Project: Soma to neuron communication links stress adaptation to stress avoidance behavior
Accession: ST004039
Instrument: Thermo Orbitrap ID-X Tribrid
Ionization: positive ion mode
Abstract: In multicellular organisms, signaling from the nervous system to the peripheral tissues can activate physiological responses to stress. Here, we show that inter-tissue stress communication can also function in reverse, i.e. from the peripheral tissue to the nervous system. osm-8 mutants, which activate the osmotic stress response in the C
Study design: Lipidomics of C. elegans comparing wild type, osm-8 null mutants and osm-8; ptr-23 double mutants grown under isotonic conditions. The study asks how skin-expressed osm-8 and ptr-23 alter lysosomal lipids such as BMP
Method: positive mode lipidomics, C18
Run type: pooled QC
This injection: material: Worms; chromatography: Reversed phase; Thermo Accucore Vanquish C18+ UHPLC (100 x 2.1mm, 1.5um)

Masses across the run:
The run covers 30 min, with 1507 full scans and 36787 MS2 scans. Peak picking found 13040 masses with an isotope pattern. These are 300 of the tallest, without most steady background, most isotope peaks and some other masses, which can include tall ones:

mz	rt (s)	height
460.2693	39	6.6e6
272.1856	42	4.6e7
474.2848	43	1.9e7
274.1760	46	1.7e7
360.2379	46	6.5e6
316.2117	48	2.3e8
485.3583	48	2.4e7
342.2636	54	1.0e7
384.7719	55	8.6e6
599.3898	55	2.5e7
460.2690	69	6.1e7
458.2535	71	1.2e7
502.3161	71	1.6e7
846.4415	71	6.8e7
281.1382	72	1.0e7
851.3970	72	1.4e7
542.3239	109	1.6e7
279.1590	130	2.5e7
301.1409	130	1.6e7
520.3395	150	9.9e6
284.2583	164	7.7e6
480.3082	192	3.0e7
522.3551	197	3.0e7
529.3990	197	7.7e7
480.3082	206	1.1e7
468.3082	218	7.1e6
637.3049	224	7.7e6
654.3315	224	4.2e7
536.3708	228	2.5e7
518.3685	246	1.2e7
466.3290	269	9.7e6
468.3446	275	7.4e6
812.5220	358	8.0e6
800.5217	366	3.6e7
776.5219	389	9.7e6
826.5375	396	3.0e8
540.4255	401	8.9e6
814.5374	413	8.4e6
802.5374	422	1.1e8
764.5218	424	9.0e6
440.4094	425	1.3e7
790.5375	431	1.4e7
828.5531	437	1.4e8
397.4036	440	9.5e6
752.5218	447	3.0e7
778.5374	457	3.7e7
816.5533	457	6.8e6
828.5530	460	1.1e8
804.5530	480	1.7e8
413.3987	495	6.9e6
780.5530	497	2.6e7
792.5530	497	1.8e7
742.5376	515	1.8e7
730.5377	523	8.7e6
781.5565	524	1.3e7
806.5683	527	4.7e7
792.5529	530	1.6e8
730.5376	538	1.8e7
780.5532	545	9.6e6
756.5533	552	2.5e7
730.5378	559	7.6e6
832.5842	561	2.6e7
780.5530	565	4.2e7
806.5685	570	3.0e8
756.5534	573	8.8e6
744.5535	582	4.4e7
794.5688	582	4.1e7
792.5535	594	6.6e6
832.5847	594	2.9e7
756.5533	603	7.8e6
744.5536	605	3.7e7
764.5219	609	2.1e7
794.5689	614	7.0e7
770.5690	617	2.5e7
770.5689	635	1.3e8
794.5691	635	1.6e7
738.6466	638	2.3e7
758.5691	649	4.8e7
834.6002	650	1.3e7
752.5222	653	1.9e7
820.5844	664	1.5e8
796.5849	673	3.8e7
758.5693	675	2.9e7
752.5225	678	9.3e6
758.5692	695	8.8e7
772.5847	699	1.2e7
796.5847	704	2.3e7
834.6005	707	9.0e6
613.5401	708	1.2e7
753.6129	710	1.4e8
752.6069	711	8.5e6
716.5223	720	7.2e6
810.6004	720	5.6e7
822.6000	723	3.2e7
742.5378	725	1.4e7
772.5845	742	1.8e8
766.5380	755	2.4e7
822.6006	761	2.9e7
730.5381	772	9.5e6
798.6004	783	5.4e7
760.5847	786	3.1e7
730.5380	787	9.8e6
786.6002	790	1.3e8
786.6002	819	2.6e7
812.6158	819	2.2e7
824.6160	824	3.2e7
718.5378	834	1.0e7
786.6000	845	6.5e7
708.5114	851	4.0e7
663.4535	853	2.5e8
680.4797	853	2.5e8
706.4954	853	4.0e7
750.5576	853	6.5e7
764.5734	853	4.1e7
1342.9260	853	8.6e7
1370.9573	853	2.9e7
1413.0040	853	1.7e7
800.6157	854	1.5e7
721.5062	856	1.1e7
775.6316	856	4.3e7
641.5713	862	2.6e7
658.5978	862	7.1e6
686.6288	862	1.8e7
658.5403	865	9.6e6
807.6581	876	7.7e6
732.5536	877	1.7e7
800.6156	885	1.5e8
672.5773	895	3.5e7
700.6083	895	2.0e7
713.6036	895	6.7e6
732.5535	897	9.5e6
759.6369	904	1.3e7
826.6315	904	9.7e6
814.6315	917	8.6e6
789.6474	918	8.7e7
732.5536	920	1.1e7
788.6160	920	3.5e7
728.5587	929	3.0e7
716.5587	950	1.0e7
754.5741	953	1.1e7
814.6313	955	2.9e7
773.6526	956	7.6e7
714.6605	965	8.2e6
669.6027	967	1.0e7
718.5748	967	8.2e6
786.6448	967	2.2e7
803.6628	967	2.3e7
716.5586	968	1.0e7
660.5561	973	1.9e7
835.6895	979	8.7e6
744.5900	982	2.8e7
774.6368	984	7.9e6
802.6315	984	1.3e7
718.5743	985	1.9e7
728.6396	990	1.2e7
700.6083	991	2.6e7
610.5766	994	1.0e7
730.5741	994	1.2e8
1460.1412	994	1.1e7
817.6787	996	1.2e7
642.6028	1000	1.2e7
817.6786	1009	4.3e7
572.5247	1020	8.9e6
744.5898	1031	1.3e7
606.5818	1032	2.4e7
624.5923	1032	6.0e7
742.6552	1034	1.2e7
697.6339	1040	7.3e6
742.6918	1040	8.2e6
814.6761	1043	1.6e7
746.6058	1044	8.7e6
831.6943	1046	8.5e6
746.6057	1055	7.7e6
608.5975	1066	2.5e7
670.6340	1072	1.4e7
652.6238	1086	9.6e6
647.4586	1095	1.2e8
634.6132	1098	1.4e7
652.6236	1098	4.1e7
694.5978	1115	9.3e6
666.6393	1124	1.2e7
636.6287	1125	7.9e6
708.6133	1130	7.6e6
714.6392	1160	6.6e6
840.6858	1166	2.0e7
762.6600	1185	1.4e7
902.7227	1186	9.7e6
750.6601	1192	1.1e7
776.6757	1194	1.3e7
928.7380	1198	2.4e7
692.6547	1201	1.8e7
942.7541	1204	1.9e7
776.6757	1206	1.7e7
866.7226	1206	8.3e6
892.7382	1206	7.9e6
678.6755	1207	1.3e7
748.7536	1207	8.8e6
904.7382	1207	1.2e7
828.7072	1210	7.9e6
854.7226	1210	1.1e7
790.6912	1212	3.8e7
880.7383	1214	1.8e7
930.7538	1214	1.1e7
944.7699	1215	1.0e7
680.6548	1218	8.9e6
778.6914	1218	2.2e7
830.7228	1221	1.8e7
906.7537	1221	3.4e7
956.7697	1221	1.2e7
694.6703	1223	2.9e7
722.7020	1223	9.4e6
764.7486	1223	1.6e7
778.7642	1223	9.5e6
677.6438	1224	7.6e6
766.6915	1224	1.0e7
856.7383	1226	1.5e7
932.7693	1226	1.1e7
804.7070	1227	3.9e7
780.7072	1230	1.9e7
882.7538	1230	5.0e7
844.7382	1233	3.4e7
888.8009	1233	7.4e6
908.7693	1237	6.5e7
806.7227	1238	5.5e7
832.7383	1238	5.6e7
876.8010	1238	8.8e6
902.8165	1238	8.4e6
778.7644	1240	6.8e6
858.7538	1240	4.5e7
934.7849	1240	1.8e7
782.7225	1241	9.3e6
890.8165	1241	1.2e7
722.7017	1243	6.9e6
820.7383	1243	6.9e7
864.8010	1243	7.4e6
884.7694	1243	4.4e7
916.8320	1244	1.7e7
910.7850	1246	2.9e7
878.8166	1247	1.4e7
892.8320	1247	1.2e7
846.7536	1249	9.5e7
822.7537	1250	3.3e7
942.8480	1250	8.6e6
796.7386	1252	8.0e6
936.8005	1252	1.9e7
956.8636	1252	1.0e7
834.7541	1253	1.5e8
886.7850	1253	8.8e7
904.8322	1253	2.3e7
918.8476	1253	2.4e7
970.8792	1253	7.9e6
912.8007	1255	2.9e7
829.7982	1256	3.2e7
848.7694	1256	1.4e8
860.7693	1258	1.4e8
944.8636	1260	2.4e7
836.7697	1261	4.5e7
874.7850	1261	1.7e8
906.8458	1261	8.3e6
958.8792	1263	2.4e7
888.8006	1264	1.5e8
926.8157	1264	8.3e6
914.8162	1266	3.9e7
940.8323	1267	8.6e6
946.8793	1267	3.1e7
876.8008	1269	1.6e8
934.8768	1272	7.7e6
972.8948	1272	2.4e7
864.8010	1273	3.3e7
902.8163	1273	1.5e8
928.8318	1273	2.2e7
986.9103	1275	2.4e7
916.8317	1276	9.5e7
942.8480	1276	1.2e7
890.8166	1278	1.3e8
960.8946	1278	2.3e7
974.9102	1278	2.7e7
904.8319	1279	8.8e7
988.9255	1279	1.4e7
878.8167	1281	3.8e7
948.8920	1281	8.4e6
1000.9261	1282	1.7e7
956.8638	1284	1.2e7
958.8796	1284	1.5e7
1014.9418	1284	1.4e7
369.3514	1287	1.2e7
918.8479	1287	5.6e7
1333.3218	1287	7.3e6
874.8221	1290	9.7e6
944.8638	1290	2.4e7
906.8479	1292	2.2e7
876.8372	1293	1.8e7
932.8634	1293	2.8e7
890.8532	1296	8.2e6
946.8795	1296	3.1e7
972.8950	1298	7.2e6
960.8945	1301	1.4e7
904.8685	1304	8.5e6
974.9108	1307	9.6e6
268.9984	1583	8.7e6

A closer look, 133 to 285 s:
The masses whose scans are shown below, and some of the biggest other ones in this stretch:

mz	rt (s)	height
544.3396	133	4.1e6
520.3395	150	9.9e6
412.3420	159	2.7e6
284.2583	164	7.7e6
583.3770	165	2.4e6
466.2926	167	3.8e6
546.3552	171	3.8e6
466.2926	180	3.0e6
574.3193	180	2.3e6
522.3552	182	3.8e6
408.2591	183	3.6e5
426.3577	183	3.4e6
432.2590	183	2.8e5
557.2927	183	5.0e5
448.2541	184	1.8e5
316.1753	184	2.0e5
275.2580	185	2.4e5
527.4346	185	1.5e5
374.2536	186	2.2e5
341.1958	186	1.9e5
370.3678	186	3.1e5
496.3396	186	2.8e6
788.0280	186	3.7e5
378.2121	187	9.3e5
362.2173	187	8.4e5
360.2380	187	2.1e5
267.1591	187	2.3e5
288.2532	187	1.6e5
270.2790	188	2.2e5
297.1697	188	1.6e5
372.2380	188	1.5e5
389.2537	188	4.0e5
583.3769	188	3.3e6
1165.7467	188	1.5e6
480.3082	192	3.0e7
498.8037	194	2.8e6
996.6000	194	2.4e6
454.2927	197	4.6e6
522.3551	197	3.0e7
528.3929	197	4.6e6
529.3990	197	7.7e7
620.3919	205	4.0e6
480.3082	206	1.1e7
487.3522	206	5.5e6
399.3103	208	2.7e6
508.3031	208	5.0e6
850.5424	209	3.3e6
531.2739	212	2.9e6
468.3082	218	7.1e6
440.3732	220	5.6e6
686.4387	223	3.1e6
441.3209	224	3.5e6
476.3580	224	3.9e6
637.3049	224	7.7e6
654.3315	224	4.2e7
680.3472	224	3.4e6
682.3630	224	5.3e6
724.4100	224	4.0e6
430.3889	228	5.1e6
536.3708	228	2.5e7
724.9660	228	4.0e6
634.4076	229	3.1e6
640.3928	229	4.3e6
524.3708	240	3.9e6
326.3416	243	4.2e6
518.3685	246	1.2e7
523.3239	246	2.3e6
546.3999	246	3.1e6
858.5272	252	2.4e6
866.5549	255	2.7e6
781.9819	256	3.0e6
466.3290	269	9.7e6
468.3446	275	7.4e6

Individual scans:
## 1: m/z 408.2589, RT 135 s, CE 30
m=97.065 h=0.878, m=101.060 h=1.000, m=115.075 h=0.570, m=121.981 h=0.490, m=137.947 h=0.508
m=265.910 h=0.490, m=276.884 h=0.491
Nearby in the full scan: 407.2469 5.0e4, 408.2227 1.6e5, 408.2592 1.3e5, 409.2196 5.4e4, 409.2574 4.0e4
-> Tentative composition C19H38NO8+. This scan alone may not settle the call. Confidence 0.83. The spectrum may be mixed.
Fragment ions: 115.075 C6H11O2+; 101.060 C5H9O2+; 97.065 C6H9O+

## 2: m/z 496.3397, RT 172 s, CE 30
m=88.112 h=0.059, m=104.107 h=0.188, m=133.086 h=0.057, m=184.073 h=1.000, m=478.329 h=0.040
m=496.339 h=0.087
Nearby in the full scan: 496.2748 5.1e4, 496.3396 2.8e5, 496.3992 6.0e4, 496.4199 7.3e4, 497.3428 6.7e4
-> Fragments are those of a lysophosphatidylcholine. Mass fits LPC 16:0, C24H50NO7P, as [M+H]+.
Fragment ions: 496.339 C24H51NO7P+ (precursor); 478.329 C24H49NO6P+; 184.073 C5H15NO4P+; 104.107 C5H14NO+; 88.112 C5H14N+

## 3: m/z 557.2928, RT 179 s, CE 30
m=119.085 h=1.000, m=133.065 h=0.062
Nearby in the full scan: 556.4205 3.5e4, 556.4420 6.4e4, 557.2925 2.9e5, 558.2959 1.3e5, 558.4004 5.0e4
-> Fragments with one fitting formula: 119.085 C9H11+. Formula candidates: C32H45O6S+, score 0.12.

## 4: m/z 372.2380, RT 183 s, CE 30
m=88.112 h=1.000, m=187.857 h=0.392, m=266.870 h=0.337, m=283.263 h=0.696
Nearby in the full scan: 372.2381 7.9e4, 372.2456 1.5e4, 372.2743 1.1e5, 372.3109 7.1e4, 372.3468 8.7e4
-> Tentative composition C19H34NO6+. Another ion of the same compound would help confirm this. Some main peaks are unassigned, so the spectrum may be mixed. The spectrum may be mixed.

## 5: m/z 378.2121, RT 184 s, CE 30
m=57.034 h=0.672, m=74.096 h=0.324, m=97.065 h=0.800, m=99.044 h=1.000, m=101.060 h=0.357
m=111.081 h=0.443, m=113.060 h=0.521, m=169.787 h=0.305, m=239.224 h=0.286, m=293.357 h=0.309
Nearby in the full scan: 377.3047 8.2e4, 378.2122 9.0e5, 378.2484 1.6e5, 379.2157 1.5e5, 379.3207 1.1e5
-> The ion is C17H32NO8+. Confidence 0.98.
Fragment ions: 113.060 C6H9O2+; 111.081 C7H11O+; 101.060 C5H9O2+; 99.044 C5H7O2+; 97.065 C6H9O+; 57.034 C3H5O+

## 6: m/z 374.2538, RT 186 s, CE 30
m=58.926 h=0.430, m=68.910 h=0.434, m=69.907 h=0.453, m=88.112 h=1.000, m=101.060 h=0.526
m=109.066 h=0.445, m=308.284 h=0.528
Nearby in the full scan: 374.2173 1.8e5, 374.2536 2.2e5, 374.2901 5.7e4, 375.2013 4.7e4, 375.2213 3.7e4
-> Tentative composition C19H36NO6+. This scan alone may not settle the call. The spectrum may be mixed.

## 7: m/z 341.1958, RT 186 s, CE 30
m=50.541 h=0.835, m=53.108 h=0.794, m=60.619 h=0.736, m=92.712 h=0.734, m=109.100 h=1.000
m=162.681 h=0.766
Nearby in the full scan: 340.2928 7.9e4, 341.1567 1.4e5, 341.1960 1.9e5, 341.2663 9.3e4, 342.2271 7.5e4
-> Tentative composition C18H29O6+. This scan alone may not settle the call. The spectrum may be mixed.

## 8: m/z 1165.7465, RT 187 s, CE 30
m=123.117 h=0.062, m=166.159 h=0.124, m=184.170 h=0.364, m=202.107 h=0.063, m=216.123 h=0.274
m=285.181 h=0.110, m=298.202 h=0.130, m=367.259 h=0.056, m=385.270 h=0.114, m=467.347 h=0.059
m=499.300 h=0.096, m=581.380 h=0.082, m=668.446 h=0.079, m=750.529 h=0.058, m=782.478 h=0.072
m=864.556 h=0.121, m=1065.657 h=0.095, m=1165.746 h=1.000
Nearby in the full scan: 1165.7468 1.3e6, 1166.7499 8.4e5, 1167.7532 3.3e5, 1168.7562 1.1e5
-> Fragments with one fitting formula: 166.159 C11H20N+, 123.117 C9H15+.

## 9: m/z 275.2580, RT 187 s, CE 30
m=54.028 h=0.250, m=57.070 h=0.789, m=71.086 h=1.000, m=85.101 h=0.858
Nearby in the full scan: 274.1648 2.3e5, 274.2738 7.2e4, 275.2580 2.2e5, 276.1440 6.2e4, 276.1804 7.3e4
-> Likely formula C16H34O3 ([M+H]+, ion C16H35O3+). Confidence 0.98.
Fragment ions: 85.101 C6H13+; 71.086 C5H11+; 57.070 C4H9+

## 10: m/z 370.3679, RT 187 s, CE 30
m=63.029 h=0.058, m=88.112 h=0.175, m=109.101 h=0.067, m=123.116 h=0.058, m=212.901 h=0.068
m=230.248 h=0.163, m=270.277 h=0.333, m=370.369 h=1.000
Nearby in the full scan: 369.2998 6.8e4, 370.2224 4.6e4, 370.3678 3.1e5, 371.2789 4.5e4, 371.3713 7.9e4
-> Tentative composition C23H48NO2+. Confidence 0.83.
Chance of each structure for C23H48NO2 [M]+: 0.13 CC1(C)CC(O)CC(C)(C)[N+]1(C)CCCCCCCCCCCCCO; 0.87 something else
Fragment ions: 370.369 C23H48NO2+ (precursor); 230.248 C14H32NO+; 123.116 C9H15+; 109.101 C8H13+; 88.112 C5H14N+

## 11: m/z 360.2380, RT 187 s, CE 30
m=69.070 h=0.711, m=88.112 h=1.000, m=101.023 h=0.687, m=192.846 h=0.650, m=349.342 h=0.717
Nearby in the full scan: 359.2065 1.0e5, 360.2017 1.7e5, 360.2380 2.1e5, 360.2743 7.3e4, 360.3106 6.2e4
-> The ion is C18H34NO6+. Confidence 0.92.
Fragment ions: 101.023 C4H5O3+; 69.070 C5H9+

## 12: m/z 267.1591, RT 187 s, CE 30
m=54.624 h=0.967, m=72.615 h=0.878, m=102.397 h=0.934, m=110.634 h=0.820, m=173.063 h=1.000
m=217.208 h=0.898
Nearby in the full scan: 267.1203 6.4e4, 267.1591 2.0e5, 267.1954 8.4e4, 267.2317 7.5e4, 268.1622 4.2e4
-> The ion is C15H23O4+. This scan alone may not settle the call. Some main peaks are unassigned, so the spectrum may be mixed. The spectrum may be mixed.

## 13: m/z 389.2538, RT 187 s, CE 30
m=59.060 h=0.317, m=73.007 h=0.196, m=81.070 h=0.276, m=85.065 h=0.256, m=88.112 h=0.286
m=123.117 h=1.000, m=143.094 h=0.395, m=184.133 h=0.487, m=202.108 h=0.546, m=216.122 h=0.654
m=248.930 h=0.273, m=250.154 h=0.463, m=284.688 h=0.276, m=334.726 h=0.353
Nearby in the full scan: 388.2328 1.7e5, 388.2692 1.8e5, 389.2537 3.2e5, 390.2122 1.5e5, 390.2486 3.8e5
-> Fragments with one fitting formula: 123.117 C9H15+, 88.112 C5H14N+, 85.065 C5H9O+, 81.070 C6H9+, 59.060 C2H7N2+. The spectrum may be mixed.

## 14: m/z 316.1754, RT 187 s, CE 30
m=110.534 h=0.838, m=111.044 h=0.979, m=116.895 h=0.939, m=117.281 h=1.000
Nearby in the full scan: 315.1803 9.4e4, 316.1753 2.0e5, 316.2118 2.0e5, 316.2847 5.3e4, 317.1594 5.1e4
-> The ion is C15H26NO6+. This scan alone may not settle the call. Some main peaks are unassigned, so the spectrum may be mixed. The spectrum may be mixed.

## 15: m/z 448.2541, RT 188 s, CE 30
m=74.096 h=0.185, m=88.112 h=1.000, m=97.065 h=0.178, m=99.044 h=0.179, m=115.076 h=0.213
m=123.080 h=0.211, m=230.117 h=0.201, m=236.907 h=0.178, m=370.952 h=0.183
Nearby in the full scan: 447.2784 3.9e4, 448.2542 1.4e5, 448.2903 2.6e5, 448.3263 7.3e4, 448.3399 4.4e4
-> Fragments with one fitting formula: 123.080 C8H11O+, 99.044 C5H7O2+, 97.065 C6H9O+, 88.112 C5H14N+, 74.096 C4H12N+. The spectrum may be mixed.

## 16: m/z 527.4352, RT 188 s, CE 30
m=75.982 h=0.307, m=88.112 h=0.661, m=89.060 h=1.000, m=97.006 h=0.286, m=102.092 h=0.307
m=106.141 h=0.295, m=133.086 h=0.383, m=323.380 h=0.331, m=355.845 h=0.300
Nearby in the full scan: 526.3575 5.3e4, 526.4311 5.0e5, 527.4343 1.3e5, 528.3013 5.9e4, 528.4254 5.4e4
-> The ion is C27H60NO8+. The selected precursor is its M+1 isotope peak. Confidence 0.91.

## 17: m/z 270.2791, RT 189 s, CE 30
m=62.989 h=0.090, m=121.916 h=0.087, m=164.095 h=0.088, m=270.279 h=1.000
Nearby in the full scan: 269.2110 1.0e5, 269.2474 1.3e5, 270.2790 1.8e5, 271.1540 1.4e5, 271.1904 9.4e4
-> Tentative composition C17H36NO+. This scan alone may not settle the call.

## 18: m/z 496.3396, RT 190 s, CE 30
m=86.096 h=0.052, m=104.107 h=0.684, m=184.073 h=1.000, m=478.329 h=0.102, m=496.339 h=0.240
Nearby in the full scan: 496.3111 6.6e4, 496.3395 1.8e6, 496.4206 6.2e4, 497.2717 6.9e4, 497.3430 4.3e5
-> lysophosphatidylcholine; LPC 16:0; C24H50NO7P; [M+H]+. The spectrum gives chain length, not branching or attachment site.
Fragment ions: 496.339 C24H51NO7P+ (precursor); 478.329 C24H49NO6P+; 184.073 C5H15NO4P+; 104.107 C5H14NO+; 86.096 C5H12N+

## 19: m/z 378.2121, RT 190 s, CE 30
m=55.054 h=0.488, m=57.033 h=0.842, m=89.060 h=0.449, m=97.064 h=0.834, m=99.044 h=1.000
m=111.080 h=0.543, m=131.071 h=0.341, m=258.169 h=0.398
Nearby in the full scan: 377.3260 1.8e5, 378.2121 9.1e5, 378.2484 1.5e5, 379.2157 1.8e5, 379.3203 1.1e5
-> Tentative composition C17H32NO8+. Confidence 0.65.
Fragment ions: 258.169 C13H24NO4+; 131.071 C6H11O3+; 111.080 C7H11O+; 99.044 C5H7O2+; 97.064 C6H9O+; 89.060 C4H9O2+; 57.033 C3H5O+; 55.054 C4H7+

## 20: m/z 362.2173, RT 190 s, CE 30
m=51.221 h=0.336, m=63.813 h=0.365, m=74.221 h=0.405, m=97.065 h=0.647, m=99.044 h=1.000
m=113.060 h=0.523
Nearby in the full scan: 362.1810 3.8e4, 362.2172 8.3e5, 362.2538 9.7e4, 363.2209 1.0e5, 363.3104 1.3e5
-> Tentative composition C17H32NO7+. Confidence 0.89.
Chance of each structure for C17H28O7 [M+NH4]+: 0.29 [6-oxo-6-(2-prop-2-enoyloxyethoxy)hexyl] 6-hydroxyhexanoate, C=CC(=O)OCCOC(=O)CCCCCOC(=O)CCCCCO; 0.71 something else
Fragment ions: 113.060 C6H9O2+; 99.044 C5H7O2+; 97.065 C6H9O+

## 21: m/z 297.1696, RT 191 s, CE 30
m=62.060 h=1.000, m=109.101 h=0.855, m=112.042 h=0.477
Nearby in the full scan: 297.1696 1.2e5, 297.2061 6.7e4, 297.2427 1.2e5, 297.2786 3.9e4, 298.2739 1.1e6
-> Tentative composition C16H25O5+. Another ion of the same compound would help confirm this. The spectrum may be mixed.

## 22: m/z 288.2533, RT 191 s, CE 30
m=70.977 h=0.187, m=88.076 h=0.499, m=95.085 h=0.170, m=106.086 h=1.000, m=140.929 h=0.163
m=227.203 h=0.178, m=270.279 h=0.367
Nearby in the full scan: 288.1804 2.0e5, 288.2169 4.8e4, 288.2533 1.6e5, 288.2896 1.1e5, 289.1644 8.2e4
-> [M+H]+ of C16H33NO3: Lauryl diethanolamide, CCCCCCCCCCCC(=O)N(CCO)CCO, or an isomer much like it. Confidence 0.95.
Chance of each structure for C16H33NO3 [M+H]+: 0.15 Lauryl diethanolamide, CCCCCCCCCCCC(=O)N(CCO)CCO; 0.85 something else
Fragment ions: 106.086 C4H12NO2+; 95.085 C7H11+; 88.076 C4H10NO+

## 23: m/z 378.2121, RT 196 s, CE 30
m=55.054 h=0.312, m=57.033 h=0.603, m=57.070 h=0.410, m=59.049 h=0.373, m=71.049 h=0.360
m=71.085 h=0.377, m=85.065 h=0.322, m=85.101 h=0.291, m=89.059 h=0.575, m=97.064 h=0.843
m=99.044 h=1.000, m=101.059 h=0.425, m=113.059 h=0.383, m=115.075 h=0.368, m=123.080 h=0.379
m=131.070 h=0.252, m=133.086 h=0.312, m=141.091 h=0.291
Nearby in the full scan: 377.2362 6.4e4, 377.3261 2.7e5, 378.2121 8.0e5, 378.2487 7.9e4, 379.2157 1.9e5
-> Tentative composition C17H32NO8+. Confidence 0.79.
Fragment ions: 141.091 C8H13O2+; 133.086 C6H13O3+; 131.070 C6H11O3+; 123.080 C8H11O+; 115.075 C6H11O2+; 113.059 C6H9O2+; 101.059 C5H9O2+; 99.044 C5H7O2+; 97.064 C6H9O+; 89.059 C4H9O2+; 85.101 C6H13+; 85.065 C5H9O+; 71.085 C5H11+; 71.049 C4H7O+; 59.049 C3H7O+; 57.070 C4H9+; 57.033 C3H5O+; 55.054 C4H7+

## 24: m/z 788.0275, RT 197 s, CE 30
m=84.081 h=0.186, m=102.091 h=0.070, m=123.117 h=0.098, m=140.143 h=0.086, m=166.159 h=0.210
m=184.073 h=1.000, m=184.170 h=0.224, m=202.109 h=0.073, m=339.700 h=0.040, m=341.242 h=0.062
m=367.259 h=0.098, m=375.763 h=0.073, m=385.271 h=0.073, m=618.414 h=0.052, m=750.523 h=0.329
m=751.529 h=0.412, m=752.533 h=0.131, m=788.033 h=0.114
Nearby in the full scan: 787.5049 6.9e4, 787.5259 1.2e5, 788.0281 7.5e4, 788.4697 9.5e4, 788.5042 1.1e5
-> Fragments with one fitting formula: 166.159 C11H20N+, 140.143 C9H18N+, 123.117 C9H15+, 102.091 C5H12NO+, 84.081 C5H10N+. The spectrum may be mixed.

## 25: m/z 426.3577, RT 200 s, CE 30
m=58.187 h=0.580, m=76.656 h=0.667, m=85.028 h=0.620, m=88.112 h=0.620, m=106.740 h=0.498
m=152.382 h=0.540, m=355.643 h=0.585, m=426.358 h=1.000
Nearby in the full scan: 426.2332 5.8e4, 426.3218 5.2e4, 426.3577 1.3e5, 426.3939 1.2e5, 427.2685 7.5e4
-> The ion is C25H48NO4+. This scan alone may not settle the call. Some main peaks are unassigned, so the spectrum may be mixed. The spectrum may be mixed.

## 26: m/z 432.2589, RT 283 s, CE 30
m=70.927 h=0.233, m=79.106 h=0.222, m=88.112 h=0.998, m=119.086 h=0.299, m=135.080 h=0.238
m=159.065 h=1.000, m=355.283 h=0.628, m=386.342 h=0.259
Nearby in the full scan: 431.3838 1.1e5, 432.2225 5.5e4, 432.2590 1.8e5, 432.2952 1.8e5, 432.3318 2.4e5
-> Fragments with one fitting formula: 159.065 C7H11O4+, 135.080 C9H11O+, 119.086 C9H11+, 88.112 C5H14N+. The spectrum may be mixed.

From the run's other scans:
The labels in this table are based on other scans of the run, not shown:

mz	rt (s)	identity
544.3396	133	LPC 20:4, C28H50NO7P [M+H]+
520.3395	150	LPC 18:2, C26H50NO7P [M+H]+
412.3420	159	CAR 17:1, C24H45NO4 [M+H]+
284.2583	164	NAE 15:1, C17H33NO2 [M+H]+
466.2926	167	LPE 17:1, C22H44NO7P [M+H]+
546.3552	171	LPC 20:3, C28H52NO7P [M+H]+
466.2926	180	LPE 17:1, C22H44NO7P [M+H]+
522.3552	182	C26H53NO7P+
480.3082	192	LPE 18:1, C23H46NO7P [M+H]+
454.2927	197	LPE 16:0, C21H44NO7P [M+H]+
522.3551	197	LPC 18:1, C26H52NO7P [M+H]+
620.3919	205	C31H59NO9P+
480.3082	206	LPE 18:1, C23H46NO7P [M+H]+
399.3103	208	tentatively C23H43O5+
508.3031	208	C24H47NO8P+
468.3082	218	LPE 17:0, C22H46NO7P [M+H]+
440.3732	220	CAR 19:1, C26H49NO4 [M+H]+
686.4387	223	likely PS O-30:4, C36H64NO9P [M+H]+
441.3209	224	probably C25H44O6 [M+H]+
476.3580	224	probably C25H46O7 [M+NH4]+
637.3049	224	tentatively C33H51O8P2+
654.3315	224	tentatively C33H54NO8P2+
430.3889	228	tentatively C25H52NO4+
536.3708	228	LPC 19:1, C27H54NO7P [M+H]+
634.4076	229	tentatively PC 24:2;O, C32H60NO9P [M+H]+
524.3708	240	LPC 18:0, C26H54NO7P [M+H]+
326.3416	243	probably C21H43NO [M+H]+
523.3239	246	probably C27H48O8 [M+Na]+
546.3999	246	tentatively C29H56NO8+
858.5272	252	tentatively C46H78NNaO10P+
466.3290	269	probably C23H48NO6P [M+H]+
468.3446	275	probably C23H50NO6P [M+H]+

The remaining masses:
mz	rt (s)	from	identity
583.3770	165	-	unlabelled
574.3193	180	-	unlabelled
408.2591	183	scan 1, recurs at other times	tentatively C19H38NO8+ (the spectrum may be mixed) (perhaps background, or a peak's tail)
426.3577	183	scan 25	probably C25H48NO4+ (the spectrum may be mixed)
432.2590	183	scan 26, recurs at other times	unlabelled (perhaps background, or a peak's tail)
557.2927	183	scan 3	unlabelled
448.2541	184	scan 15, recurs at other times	unlabelled (perhaps background, or a peak's tail)
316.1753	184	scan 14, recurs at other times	probably C15H26NO6+ (the spectrum may be mixed) (perhaps background, or a peak's tail)
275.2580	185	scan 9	probably C16H34O3 [M+H]+
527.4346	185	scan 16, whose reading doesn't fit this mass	unlabelled
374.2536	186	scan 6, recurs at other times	tentatively C19H36NO6+ (the spectrum may be mixed) (perhaps background, or a peak's tail)
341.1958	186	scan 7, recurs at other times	tentatively C18H29O6+ (the spectrum may be mixed) (perhaps background, or a peak's tail)
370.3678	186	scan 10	tentatively C23H48NO2+
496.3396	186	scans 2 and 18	LPC 16:0, C24H50NO7P [M+H]+
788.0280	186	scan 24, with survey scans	probably an isotope peak of 787.5262
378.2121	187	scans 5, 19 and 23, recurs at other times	C17H32NO8+ (perhaps background, or a peak's tail)
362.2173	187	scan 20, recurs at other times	tentatively C17H32NO7+ (perhaps background, or a peak's tail)
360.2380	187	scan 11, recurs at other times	C18H34NO6+ (perhaps background, or a peak's tail)
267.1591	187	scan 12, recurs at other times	probably C15H23O4+ (the spectrum may be mixed) (perhaps background, or a peak's tail)
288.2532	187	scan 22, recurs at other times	Lauryl diethanolamide or an isomer, C16H33NO3 [M+H]+, usually a lab contaminant (perhaps background, or a peak's tail)
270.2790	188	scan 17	tentatively C17H36NO+
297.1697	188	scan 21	tentatively C16H25O5+ (the spectrum may be mixed)
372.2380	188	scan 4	tentatively C19H34NO6+ (the spectrum may be mixed)
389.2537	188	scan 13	unlabelled
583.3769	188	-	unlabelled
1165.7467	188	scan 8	unlabelled
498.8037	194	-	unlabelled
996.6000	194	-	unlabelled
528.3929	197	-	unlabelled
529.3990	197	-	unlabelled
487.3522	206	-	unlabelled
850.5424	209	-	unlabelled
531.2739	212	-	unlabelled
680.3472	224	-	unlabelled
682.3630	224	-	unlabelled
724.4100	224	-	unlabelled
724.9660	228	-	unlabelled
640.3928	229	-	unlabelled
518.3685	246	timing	probably [M+NH4]+ of the molecule that gives 523.3239 (C27H48O8)
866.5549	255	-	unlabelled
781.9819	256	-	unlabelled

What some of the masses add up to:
- At 246 s, 2 masses probably come from one molecule, C27H48O8: 523.3239 [M+Na]+ and 518.3685 [M+NH4]+.